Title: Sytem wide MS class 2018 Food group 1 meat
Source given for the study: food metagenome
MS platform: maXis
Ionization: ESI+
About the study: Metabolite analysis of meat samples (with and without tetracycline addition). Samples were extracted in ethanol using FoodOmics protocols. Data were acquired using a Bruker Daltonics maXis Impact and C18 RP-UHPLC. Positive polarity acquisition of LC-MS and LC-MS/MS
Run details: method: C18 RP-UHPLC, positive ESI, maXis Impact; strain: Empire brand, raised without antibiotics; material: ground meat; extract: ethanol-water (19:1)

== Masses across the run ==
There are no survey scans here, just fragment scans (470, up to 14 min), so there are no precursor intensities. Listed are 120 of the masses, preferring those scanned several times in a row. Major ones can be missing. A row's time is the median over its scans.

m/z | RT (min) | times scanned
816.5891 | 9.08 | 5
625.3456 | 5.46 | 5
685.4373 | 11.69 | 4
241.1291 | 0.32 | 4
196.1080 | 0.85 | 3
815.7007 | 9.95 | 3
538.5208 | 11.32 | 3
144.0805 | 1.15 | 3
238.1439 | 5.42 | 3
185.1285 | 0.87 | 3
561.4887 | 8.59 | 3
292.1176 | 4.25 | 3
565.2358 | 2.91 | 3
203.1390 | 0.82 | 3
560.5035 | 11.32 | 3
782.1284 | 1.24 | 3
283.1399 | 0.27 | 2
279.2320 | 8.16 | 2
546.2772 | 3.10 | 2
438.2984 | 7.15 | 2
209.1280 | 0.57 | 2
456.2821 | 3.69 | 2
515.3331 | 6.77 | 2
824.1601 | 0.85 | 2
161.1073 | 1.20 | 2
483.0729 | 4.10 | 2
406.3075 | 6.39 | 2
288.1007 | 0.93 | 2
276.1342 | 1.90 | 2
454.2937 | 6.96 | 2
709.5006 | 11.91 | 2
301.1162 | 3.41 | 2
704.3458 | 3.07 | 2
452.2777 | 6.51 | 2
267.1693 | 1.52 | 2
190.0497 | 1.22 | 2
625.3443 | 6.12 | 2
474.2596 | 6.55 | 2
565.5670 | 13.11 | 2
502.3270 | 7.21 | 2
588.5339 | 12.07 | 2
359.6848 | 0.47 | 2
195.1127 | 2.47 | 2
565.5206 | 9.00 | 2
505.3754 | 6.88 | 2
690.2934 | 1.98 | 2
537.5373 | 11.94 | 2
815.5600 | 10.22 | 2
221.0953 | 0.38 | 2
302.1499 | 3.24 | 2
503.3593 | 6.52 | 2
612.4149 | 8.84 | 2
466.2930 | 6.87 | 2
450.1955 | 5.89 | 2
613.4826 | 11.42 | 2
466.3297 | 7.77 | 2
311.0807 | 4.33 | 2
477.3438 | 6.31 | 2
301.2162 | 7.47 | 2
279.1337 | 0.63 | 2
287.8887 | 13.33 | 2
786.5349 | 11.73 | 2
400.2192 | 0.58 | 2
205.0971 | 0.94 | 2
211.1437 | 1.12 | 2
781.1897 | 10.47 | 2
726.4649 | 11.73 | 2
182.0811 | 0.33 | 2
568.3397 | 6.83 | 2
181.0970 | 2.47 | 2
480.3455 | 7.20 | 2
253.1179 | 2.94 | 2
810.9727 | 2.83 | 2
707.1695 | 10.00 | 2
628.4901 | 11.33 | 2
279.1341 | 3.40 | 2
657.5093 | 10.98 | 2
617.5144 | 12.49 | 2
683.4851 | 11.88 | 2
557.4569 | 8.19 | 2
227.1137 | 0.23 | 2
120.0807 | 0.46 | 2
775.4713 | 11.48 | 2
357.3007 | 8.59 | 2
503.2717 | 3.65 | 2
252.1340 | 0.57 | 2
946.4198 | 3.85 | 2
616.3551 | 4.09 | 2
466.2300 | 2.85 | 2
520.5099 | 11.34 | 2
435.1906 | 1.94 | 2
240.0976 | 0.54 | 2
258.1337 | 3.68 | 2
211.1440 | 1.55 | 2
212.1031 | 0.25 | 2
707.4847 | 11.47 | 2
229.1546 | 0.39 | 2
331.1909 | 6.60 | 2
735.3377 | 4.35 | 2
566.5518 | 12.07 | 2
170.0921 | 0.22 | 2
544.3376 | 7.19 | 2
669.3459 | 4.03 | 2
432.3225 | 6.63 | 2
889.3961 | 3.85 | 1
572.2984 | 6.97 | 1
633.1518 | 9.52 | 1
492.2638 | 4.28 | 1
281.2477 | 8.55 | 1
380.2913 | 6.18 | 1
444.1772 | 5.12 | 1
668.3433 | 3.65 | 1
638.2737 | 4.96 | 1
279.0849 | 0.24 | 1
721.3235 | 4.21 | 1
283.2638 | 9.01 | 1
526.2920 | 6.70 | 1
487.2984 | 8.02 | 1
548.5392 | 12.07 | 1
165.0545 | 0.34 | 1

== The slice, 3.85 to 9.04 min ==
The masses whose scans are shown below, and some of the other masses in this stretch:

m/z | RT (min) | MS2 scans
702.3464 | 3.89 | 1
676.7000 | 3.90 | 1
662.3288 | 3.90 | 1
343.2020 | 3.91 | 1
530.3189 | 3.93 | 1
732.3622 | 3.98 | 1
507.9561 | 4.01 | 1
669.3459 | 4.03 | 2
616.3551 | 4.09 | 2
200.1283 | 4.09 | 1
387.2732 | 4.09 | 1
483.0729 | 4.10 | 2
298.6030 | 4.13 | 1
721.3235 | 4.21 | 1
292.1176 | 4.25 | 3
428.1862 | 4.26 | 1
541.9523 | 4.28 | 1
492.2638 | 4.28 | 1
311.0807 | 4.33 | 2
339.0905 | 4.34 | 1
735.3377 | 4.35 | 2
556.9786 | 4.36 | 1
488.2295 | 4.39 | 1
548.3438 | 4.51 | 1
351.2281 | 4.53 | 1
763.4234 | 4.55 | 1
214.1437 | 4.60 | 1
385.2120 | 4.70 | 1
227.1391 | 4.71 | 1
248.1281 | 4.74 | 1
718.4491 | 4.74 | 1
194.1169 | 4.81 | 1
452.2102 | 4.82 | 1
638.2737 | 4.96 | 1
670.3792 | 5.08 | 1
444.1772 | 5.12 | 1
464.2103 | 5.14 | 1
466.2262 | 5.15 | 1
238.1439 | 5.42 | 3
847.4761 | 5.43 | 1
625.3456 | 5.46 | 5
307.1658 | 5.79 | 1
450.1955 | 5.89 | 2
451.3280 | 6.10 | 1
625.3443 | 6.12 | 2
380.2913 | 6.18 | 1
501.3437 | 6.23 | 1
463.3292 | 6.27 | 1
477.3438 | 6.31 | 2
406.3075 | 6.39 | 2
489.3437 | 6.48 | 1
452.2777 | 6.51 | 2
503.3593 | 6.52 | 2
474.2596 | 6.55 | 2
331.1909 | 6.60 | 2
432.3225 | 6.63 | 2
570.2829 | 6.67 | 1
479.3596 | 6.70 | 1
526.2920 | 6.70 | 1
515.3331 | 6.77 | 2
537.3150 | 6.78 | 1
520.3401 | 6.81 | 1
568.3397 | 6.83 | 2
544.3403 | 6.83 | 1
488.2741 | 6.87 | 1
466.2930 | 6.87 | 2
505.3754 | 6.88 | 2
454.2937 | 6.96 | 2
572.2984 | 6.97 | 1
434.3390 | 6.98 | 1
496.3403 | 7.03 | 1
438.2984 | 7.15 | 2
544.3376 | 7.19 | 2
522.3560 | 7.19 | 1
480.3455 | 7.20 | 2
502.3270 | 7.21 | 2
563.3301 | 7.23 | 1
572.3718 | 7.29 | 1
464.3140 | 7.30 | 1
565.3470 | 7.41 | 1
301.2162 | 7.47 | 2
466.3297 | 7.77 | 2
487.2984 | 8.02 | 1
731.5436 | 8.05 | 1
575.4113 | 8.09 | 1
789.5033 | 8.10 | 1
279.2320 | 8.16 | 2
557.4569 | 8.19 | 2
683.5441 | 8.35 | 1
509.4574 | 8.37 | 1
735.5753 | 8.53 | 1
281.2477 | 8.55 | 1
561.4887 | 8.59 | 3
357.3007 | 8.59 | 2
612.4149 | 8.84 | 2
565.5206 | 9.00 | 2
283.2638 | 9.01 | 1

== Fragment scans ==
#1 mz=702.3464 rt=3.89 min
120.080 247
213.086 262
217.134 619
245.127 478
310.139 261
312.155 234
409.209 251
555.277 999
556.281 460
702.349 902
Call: Fragments with one fitting formula: 120.080 C8H10N+. Often a marker: 120.080 (phenylalanine immonium); isomers are possible.

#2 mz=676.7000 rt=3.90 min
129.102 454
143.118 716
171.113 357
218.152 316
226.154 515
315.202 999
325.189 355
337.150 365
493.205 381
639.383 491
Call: Fragments with one fitting formula: 171.113 C8H15N2O2+, 143.118 C7H15N2O+, 129.102 C6H13N2O+.

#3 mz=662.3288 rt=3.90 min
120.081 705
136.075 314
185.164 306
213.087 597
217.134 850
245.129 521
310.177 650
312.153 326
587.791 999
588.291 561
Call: Fragments with one fitting formula: 120.081 C8H10N+. Often a marker: 120.081 (phenylalanine immonium); isomers are possible.

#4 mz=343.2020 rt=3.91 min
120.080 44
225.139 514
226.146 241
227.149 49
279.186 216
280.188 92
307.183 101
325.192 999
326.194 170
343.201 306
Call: Likely formula C20H26N2O3 ([M+H]+, ion C20H27N2O3+).

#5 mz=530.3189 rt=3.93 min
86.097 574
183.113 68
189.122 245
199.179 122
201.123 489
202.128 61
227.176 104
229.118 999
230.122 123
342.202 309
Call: Likely formula C24H43N5O8 ([M+H]+, ion C24H44N5O8+).

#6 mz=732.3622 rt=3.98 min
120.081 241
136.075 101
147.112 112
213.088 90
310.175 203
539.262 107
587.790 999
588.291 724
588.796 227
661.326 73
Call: Fragments with one fitting formula: 147.112 C6H15N2O2+, 136.075 C8H10NO+, 120.081 C8H10N+. Often a marker: 120.081 (phenylalanine immonium); isomers are possible.

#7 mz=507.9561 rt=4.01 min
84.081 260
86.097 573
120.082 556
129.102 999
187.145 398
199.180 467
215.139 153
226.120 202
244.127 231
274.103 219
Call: Fragments with one fitting formula: 86.097 C5H12N+, 84.081 C5H10N+. Often a marker: 86.097 (leucine or isoleucine immonium), 84.081 (lysine or pipecolate immonium); isomers are possible.

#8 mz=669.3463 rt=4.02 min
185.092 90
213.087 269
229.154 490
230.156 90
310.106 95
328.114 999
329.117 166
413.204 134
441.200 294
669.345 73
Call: Likely formula C30H48N6O11 ([M+H]+, ion C30H49N6O11+).

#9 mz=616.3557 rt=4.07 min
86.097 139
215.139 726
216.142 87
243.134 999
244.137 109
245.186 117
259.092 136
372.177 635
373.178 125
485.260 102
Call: Likely formula C28H49N5O10 ([M+H]+, ion C28H50N5O10+).

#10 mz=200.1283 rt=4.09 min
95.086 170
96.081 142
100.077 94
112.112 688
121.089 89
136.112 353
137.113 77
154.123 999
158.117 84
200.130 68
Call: Likely formula C10H17NO3 ([M+H]+, ion C10H18NO3+).

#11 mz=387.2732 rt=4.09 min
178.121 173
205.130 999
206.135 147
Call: Ion formula C20H36N4NaO2+; adduct and structure open.

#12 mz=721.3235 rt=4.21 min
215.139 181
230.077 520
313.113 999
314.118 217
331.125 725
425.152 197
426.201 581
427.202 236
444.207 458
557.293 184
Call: Unknown.

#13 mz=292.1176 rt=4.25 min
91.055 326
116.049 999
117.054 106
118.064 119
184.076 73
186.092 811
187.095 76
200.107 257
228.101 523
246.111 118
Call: Likely formula C15H17NO5 ([M+H]+, ion C15H18NO5+).

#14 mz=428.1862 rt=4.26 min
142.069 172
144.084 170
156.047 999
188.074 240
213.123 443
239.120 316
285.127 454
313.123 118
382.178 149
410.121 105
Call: Formula candidates: C19H30N3O6S+ 0.18.

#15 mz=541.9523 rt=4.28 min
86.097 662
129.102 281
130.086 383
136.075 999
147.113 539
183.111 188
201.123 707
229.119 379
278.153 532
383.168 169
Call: Fragments with one fitting formula: 147.113 C6H15N2O2+, 130.086 C6H12NO2+, 129.102 C6H13N2O+, 86.097 C5H12N+. Often a marker: 86.097 (leucine or isoleucine immonium); isomers are possible.

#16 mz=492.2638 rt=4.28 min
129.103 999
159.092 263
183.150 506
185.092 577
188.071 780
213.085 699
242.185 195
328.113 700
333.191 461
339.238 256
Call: Fragments with one fitting formula: 129.103 C6H13N2O+.

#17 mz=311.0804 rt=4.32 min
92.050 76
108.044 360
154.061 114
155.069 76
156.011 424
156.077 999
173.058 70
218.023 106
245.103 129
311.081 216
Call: [M+H]+ of C12H14N4O4S, probably Sulfadimethoxine, COc1cc(NS(=O)(=O)c2ccc(N)cc2)nc(OC)n1. Class: Benzene and substituted derivatives.
Ranked candidates for C12H14N4O4S [M+H]+:
Sulfadimethoxine, COc1cc(NS(=O)(=O)c2ccc(N)cc2)nc(OC)n1, p=0.79
sulphamoprine, COc1cc(OC)nc(NS(=O)(=O)c2ccc(N)cc2)n1, p=0.09
Sulfadoxine, COc1ncnc(NS(=O)(=O)c2ccc(N)cc2)c1OC, p=0.05
not listed, p=0.07

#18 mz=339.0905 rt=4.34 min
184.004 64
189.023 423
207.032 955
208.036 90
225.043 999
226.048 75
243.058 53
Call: Likely siloxane background ion.

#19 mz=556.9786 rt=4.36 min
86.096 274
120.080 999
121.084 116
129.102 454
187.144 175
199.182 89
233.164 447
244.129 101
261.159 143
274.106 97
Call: Fragments with one fitting formula: 129.102 C6H13N2O+, 120.080 C8H10N+, 86.096 C5H12N+. Often a marker: 120.080 (phenylalanine immonium), 86.096 (leucine or isoleucine immonium); isomers are possible.

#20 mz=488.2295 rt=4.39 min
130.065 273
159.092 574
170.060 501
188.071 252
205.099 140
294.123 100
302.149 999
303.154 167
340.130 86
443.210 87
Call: Likely NC(Cc1c[nH]c2ccccc12)C(=O)N1CCCC1C(=O)NC(Cc1c[nH]c2ccccc12)C(=O)O or a close isomer (C27H29N5O4, [M+H]+).

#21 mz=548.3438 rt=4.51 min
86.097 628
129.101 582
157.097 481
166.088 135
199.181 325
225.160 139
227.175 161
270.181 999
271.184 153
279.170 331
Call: Likely formula C28H45N5O6 ([M+H]+, ion C28H46N5O6+).

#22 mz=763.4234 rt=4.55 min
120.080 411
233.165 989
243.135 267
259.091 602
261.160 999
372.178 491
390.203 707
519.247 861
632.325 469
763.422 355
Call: Likely formula C37H58N6O11 ([M+H]+, ion C37H59N6O11+). Class: Carboxylic acids and derivatives.

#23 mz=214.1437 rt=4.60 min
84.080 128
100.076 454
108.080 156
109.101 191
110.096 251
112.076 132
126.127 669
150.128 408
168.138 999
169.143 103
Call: Likely formula C11H19NO3 ([M+H]+, ion C11H20NO3+). Class: Carboxylic acids and derivatives.
Ranked candidates for C11H19NO3 [M+H]+:
4-methyl-2-[[(Z)-4-oxopent-2-en-2-yl]amino]pentanoic acid, CC(=O)C=C(C)NC(CC(C)C)C(=O)O, p=0.15
CCC(C)C(NC(C)=CC(C)=O)C(=O)O (in silico), p=0.09
not listed, p=0.76

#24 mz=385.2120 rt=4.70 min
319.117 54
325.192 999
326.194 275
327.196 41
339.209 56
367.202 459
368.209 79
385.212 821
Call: Ion formula C22H29N2O4+; adduct and structure open.

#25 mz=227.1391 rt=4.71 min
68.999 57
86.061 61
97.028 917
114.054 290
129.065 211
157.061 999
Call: Tentatively pentobarbital, CCCC(C)C1(CC)C(=O)NC(=O)NC1=O (C11H18N2O3, [M+H]+). Class: Azolidines.
Ranked candidates for C11H18N2O3 [M+H]+:
pentobarbital, CCCC(C)C1(CC)C(=O)NC(=O)NC1=O, p=0.58
5-ethyl-5-pentan-3-yl-1,3-diazinane-2,4,6-trione, CCC(CC)C1(CC)C(=O)NC(=O)NC1=O, p=0.06
Amobarbital, CCC1(CCC(C)C)C(=O)N=C(O)NC1=O, p=0.06
5-ethyl-1-pentan-2-yl-1,3-diazinane-2,4,6-trione, CCCC(C)N1C(=O)NC(=O)C(CC)C1=O, p=0.05
not listed, p=0.25

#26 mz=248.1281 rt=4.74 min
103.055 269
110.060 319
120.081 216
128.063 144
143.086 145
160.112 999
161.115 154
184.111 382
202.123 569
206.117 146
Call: Likely formula C14H17NO3 ([M+H]+, ion C14H18NO3+). Class: Carboxylic acids and derivatives.
Ranked candidates for C14H17NO3 [M+H]+:
2-(4-oxopent-2-en-2-ylamino)-3-phenylpropanoic acid, CC(=O)C=C(C)NC(Cc1ccccc1)C(=O)O, p=0.44
not listed, p=0.56

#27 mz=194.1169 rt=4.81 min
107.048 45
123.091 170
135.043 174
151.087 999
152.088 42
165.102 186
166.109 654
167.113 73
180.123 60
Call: Precursor loses C3H9N to 135.043. Fragments with one fitting formula: 165.102 C9H13N2O+, 151.087 C8H11N2O+, 123.091 C7H11N2+.

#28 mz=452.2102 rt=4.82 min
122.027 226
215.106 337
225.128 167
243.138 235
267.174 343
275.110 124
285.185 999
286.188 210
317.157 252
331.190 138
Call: Likely formula C23H33NO6S ([M+H]+, ion C23H34NO6S+). Class: Prenol lipids.

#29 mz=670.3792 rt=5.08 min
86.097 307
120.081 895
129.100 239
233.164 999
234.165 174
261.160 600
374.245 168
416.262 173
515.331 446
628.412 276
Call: Fragments with one fitting formula: 120.081 C8H10N+, 86.097 C5H12N+. Often a marker: 120.081 (phenylalanine immonium), 86.097 (leucine or isoleucine immonium); isomers are possible.

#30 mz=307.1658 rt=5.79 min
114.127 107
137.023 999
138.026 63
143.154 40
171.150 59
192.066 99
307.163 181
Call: Formula candidates: C16H23N2O4+ 0.39.

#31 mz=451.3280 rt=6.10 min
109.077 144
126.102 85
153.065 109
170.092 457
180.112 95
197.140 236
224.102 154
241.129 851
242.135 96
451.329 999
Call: Likely formula C24H42N4O4 ([M+H]+, ion C24H43N4O4+). Class: Carboxylic acids and derivatives.
Ranked candidates for C24H42N4O4 [M+H]+:
CCCCCCCCCCCCCC(=O)NCCC(=O)NC(Cc1cncn1C)C(=O)O (in silico), p=0.22
not listed, p=0.78

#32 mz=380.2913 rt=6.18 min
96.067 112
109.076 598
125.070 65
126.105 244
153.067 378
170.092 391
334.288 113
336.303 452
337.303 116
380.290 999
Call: Fragments with one fitting formula: 170.092 C7H12N3O2+, 109.076 C6H9N2+.

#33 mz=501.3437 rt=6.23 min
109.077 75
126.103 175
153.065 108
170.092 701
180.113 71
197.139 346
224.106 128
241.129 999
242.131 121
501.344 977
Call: Likely formula C28H44N4O4 ([M+H]+, ion C28H45N4O4+). Class: Carboxylic acids and derivatives.
Ranked candidates for C28H44N4O4 [M+H]+:
CCC=CCC=CCC=CCCCCCCCC(=O)NCCC(=O)NC(Cc1cncn1C)C(=O)O (in silico), p=0.23
not listed, p=0.77

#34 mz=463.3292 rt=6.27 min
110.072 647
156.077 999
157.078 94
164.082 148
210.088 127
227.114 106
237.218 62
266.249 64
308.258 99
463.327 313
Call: Likely formula C25H42N4O4 ([M+H]+, ion C25H43N4O4+). Class: Peptidomimetics.

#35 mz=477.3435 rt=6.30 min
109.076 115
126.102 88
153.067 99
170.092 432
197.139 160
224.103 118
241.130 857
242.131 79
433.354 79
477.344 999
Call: Likely formula C26H44N4O4 ([M+H]+, ion C26H45N4O4+).
Ranked candidates for C26H44N4O4 [M+H]+:
CCCCCCC=CCCCCCCCC(=O)NCCC(=O)NC(Cc1cncn1C)C(=O)O (in silico), p=0.22
not listed, p=0.78

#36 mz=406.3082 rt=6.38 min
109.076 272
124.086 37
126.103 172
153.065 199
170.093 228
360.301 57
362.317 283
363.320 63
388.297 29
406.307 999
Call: Likely formula C23H39N3O3 ([M+H]+, ion C23H40N3O3+).

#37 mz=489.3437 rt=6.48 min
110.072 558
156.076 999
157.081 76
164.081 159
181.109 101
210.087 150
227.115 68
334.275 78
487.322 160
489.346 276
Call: Likely formula C27H44N4O4 ([M+H]+, ion C27H45N4O4+). Class: Carboxylic acids and derivatives.

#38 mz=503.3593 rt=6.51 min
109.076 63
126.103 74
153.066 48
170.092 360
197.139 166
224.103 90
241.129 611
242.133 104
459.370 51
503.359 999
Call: Likely formula C28H46N4O4 ([M+H]+, ion C28H47N4O4+).
Ranked candidates for C28H46N4O4 [M+H]+:
CCCCCC=CCC=CCCCCCCCC(=O)NCCC(=O)NC(Cc1cncn1C)C(=O)O (in silico), p=0.22
not listed, p=0.78

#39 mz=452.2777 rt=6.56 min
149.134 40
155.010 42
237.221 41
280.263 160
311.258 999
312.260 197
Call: lysophosphatidylethanolamine; LPE 16:1; C21H42NO7P; [M+H]+. The chain is known only by its carbons and double bonds.

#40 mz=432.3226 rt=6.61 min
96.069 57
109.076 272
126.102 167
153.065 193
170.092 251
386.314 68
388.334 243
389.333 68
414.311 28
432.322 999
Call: Likely formula C25H41N3O3 ([M+H]+, ion C25H42N3O3+). Class: Carboxylic acids and derivatives.

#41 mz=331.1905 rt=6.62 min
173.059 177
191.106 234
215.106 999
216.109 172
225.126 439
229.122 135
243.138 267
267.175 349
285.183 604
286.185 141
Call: Precursor loses CH2O2 + H2O to 267.175. Tentatively Carnosol, CC(C)c1cc2c(c(O)c1O)C13CCCC(C)(C)C1CC2OC3=O (C20H26O4, [M+H]+). Class: Prenol lipids.
Ranked candidates for C20H26O4 [M+H]+:
Carnosol, CC(C)c1cc2c(c(O)c1O)C13CCCC(C)(C)C1CC2OC3=O, p=0.63
CC(C)c1cc2c(c(O)c1O)C1C3CCC(C)(C)C1CC2OC3=O, p=0.05
CC(C)c1cc(O)c2c(c1O)C1CC3C(C)(C)CCCC23C(=O)O1, p=0.04
CC(C)C1=CC(=O)C2=C(CCC3C(C)(C)CCCC23C(=O)O)C1=O, p=0.03
not listed, p=0.25

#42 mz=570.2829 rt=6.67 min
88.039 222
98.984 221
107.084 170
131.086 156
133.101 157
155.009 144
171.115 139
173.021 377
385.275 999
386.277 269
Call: Tentative: LPS 22:6 (C28H44NO9P, [M+H]+). The chain is known only by its carbons and double bonds. Class: lysophosphatidylserine.

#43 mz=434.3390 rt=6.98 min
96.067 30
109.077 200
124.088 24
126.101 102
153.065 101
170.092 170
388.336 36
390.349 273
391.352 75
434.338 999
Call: Precursor loses CO2 to 390.349. Fragments with one fitting formula: 170.092 C7H12N3O2+, 109.077 C6H9N2+. Formula candidates: C25H44N3O3+ 0.83. Top candidate: [M+H]+ of C25H43N3O3.

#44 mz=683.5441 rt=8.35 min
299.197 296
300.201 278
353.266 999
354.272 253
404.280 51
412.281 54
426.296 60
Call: Best ion formula, uncertain: C38H76NaO8+.

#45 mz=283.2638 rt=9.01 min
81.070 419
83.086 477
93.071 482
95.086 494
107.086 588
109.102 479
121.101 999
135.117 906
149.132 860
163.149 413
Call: Likely formula C18H34O2 ([M+H]+, ion C18H35O2+).

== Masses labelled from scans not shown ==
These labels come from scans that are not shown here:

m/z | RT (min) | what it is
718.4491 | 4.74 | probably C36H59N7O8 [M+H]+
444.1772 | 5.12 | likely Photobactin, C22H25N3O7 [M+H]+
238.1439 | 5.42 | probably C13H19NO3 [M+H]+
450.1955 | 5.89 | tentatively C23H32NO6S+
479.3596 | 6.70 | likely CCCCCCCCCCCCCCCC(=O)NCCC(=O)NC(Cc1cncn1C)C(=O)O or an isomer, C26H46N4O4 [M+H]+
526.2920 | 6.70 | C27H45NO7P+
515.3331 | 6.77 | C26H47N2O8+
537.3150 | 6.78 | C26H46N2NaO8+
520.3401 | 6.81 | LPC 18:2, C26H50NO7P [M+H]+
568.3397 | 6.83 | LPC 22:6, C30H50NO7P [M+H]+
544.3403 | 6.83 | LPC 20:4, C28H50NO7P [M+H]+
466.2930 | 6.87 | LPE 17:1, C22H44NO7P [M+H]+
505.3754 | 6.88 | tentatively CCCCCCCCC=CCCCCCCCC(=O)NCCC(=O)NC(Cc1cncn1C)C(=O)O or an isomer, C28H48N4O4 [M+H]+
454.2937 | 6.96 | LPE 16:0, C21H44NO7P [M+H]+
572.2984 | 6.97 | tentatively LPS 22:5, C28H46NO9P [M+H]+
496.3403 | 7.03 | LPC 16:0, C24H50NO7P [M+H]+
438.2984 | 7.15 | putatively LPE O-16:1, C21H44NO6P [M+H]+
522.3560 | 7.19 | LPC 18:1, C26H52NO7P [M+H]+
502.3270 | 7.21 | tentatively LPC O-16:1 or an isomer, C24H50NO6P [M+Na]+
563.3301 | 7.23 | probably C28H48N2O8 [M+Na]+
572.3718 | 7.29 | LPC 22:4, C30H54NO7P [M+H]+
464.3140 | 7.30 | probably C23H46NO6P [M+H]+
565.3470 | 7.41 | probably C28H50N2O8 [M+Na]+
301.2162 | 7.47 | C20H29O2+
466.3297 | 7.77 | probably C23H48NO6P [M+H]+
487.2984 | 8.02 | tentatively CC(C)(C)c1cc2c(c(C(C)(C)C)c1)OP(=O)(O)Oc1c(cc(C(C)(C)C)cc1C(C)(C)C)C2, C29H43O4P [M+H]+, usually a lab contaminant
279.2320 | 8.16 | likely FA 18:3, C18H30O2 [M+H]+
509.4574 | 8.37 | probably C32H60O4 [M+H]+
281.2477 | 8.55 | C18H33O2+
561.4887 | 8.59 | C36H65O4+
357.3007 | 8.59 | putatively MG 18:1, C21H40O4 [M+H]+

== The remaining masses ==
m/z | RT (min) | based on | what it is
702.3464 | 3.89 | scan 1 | unlabelled
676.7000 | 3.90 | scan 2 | unlabelled
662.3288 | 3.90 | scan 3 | unlabelled
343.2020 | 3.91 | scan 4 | probably C20H26N2O3 [M+H]+
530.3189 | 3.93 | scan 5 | probably C24H43N5O8 [M+H]+
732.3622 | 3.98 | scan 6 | unlabelled
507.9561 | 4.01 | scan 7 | unlabelled
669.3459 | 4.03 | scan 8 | probably C30H48N6O11 [M+H]+
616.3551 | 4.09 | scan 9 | probably C28H49N5O10 [M+H]+
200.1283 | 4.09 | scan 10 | probably C10H17NO3 [M+H]+
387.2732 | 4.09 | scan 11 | C20H36N4NaO2+
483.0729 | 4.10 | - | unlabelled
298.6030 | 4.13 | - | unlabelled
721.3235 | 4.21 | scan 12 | unlabelled
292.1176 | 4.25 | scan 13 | probably C15H17NO5 [M+H]+
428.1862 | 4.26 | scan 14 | unlabelled
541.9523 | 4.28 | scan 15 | unlabelled
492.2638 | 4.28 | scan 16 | unlabelled
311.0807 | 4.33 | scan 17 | likely Sulfadimethoxine, C12H14N4O4S [M+H]+, often an added standard
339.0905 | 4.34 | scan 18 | probably a siloxane background ion
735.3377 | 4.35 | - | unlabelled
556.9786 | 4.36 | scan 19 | unlabelled
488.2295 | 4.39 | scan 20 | likely NC(Cc1c[nH]c2ccccc12)C(=O)N1CCCC1C(=O)NC(Cc1c[nH]c2ccccc12)C(=O)O or an isomer, C27H29N5O4 [M+H]+
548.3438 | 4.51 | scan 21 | probably C28H45N5O6 [M+H]+
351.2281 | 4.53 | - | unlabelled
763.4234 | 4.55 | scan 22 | probably C37H58N6O11 [M+H]+
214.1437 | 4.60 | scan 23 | probably C11H19NO3 [M+H]+
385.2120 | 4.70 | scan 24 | C22H29N2O4+
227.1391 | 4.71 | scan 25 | tentatively pentobarbital, C11H18N2O3 [M+H]+
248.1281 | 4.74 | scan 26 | probably C14H17NO3 [M+H]+
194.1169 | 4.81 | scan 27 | unlabelled
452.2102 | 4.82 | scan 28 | probably C23H33NO6S [M+H]+
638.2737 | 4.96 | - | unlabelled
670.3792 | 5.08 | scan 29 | unlabelled
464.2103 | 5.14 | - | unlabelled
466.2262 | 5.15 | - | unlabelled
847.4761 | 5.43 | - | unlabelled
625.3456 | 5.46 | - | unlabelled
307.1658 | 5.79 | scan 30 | unlabelled
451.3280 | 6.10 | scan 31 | probably C24H42N4O4 [M+H]+
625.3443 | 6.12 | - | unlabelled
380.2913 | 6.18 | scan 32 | unlabelled
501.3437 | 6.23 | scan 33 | probably C28H44N4O4 [M+H]+
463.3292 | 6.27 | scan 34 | probably C25H42N4O4 [M+H]+
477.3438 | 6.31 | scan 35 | probably C26H44N4O4 [M+H]+
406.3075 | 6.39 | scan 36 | probably C23H39N3O3 [M+H]+
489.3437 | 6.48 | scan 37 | probably C27H44N4O4 [M+H]+
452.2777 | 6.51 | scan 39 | LPE 16:1, C21H42NO7P [M+H]+
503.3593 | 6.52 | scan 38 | probably C28H46N4O4 [M+H]+
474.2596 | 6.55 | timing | probably [M+Na]+ of the molecule that gives 452.2777 (LPE 16:1)
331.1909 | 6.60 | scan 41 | tentatively Carnosol, C20H26O4 [M+H]+
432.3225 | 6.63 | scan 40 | probably C25H41N3O3 [M+H]+
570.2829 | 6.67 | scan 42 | tentatively LPS 22:6 or an isomer, C28H44NO9P [M+H]+
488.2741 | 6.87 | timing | probably [M+Na]+ of the molecule that gives 466.2930 (LPE 17:1)
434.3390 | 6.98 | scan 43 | unlabelled
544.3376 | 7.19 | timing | probably [M+Na]+ of the molecule that gives 522.3560 (LPC 18:1)
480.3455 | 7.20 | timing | probably [M+H]+ of the molecule that gives 502.3270 (tentatively LPC O-16:1 or an isomer)
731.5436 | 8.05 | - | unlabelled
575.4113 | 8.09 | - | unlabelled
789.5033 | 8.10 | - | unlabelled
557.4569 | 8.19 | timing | probably [2M+H]+ of the molecule that gives 279.2320 (likely FA 18:3)
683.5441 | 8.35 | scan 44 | tentatively C38H76NaO8+
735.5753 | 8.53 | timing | probably [2M+Na]+ of the molecule that gives 357.3007 (putatively MG 18:1)
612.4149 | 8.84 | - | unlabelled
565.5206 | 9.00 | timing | probably [2M+H]+ of the molecule that gives 283.2638 (C18H34O2)
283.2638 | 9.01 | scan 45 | probably C18H34O2 [M+H]+

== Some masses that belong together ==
- At 6.51 min, 2 masses probably come from one molecule, LPE 16:1 (C21H42NO7P): 452.2777 [M+H]+ and 474.2596 [M+Na]+.
- At 6.87 min, 2 masses probably come from one molecule, LPE 17:1 (C22H44NO7P): 466.2930 [M+H]+ and 488.2741 [M+Na]+.
- At 7.19 min, 2 masses probably come from one molecule, LPC 18:1 (C26H52NO7P): 522.3560 [M+H]+ and 544.3376 [M+Na]+.
- At 7.21 min, 2 masses probably come from one molecule, tentatively LPC O-16:1 or an isomer (C24H50NO6P): 502.3270 [M+Na]+ and 480.3455 [M+H]+.
- At 8.16 min, 2 masses probably come from one molecule, likely FA 18:3 (C18H30O2): 279.2320 [M+H]+ and 557.4569 [2M+H]+.
- At 8.59 min, 2 masses probably come from one molecule, putatively MG 18:1 (C21H40O4): 357.3007 [M+H]+ and 735.5753 [2M+Na]+.
- At 9.01 min, 2 masses probably come from one molecule, C18H34O2: 283.2638 [M+H]+ and 565.5206 [2M+H]+.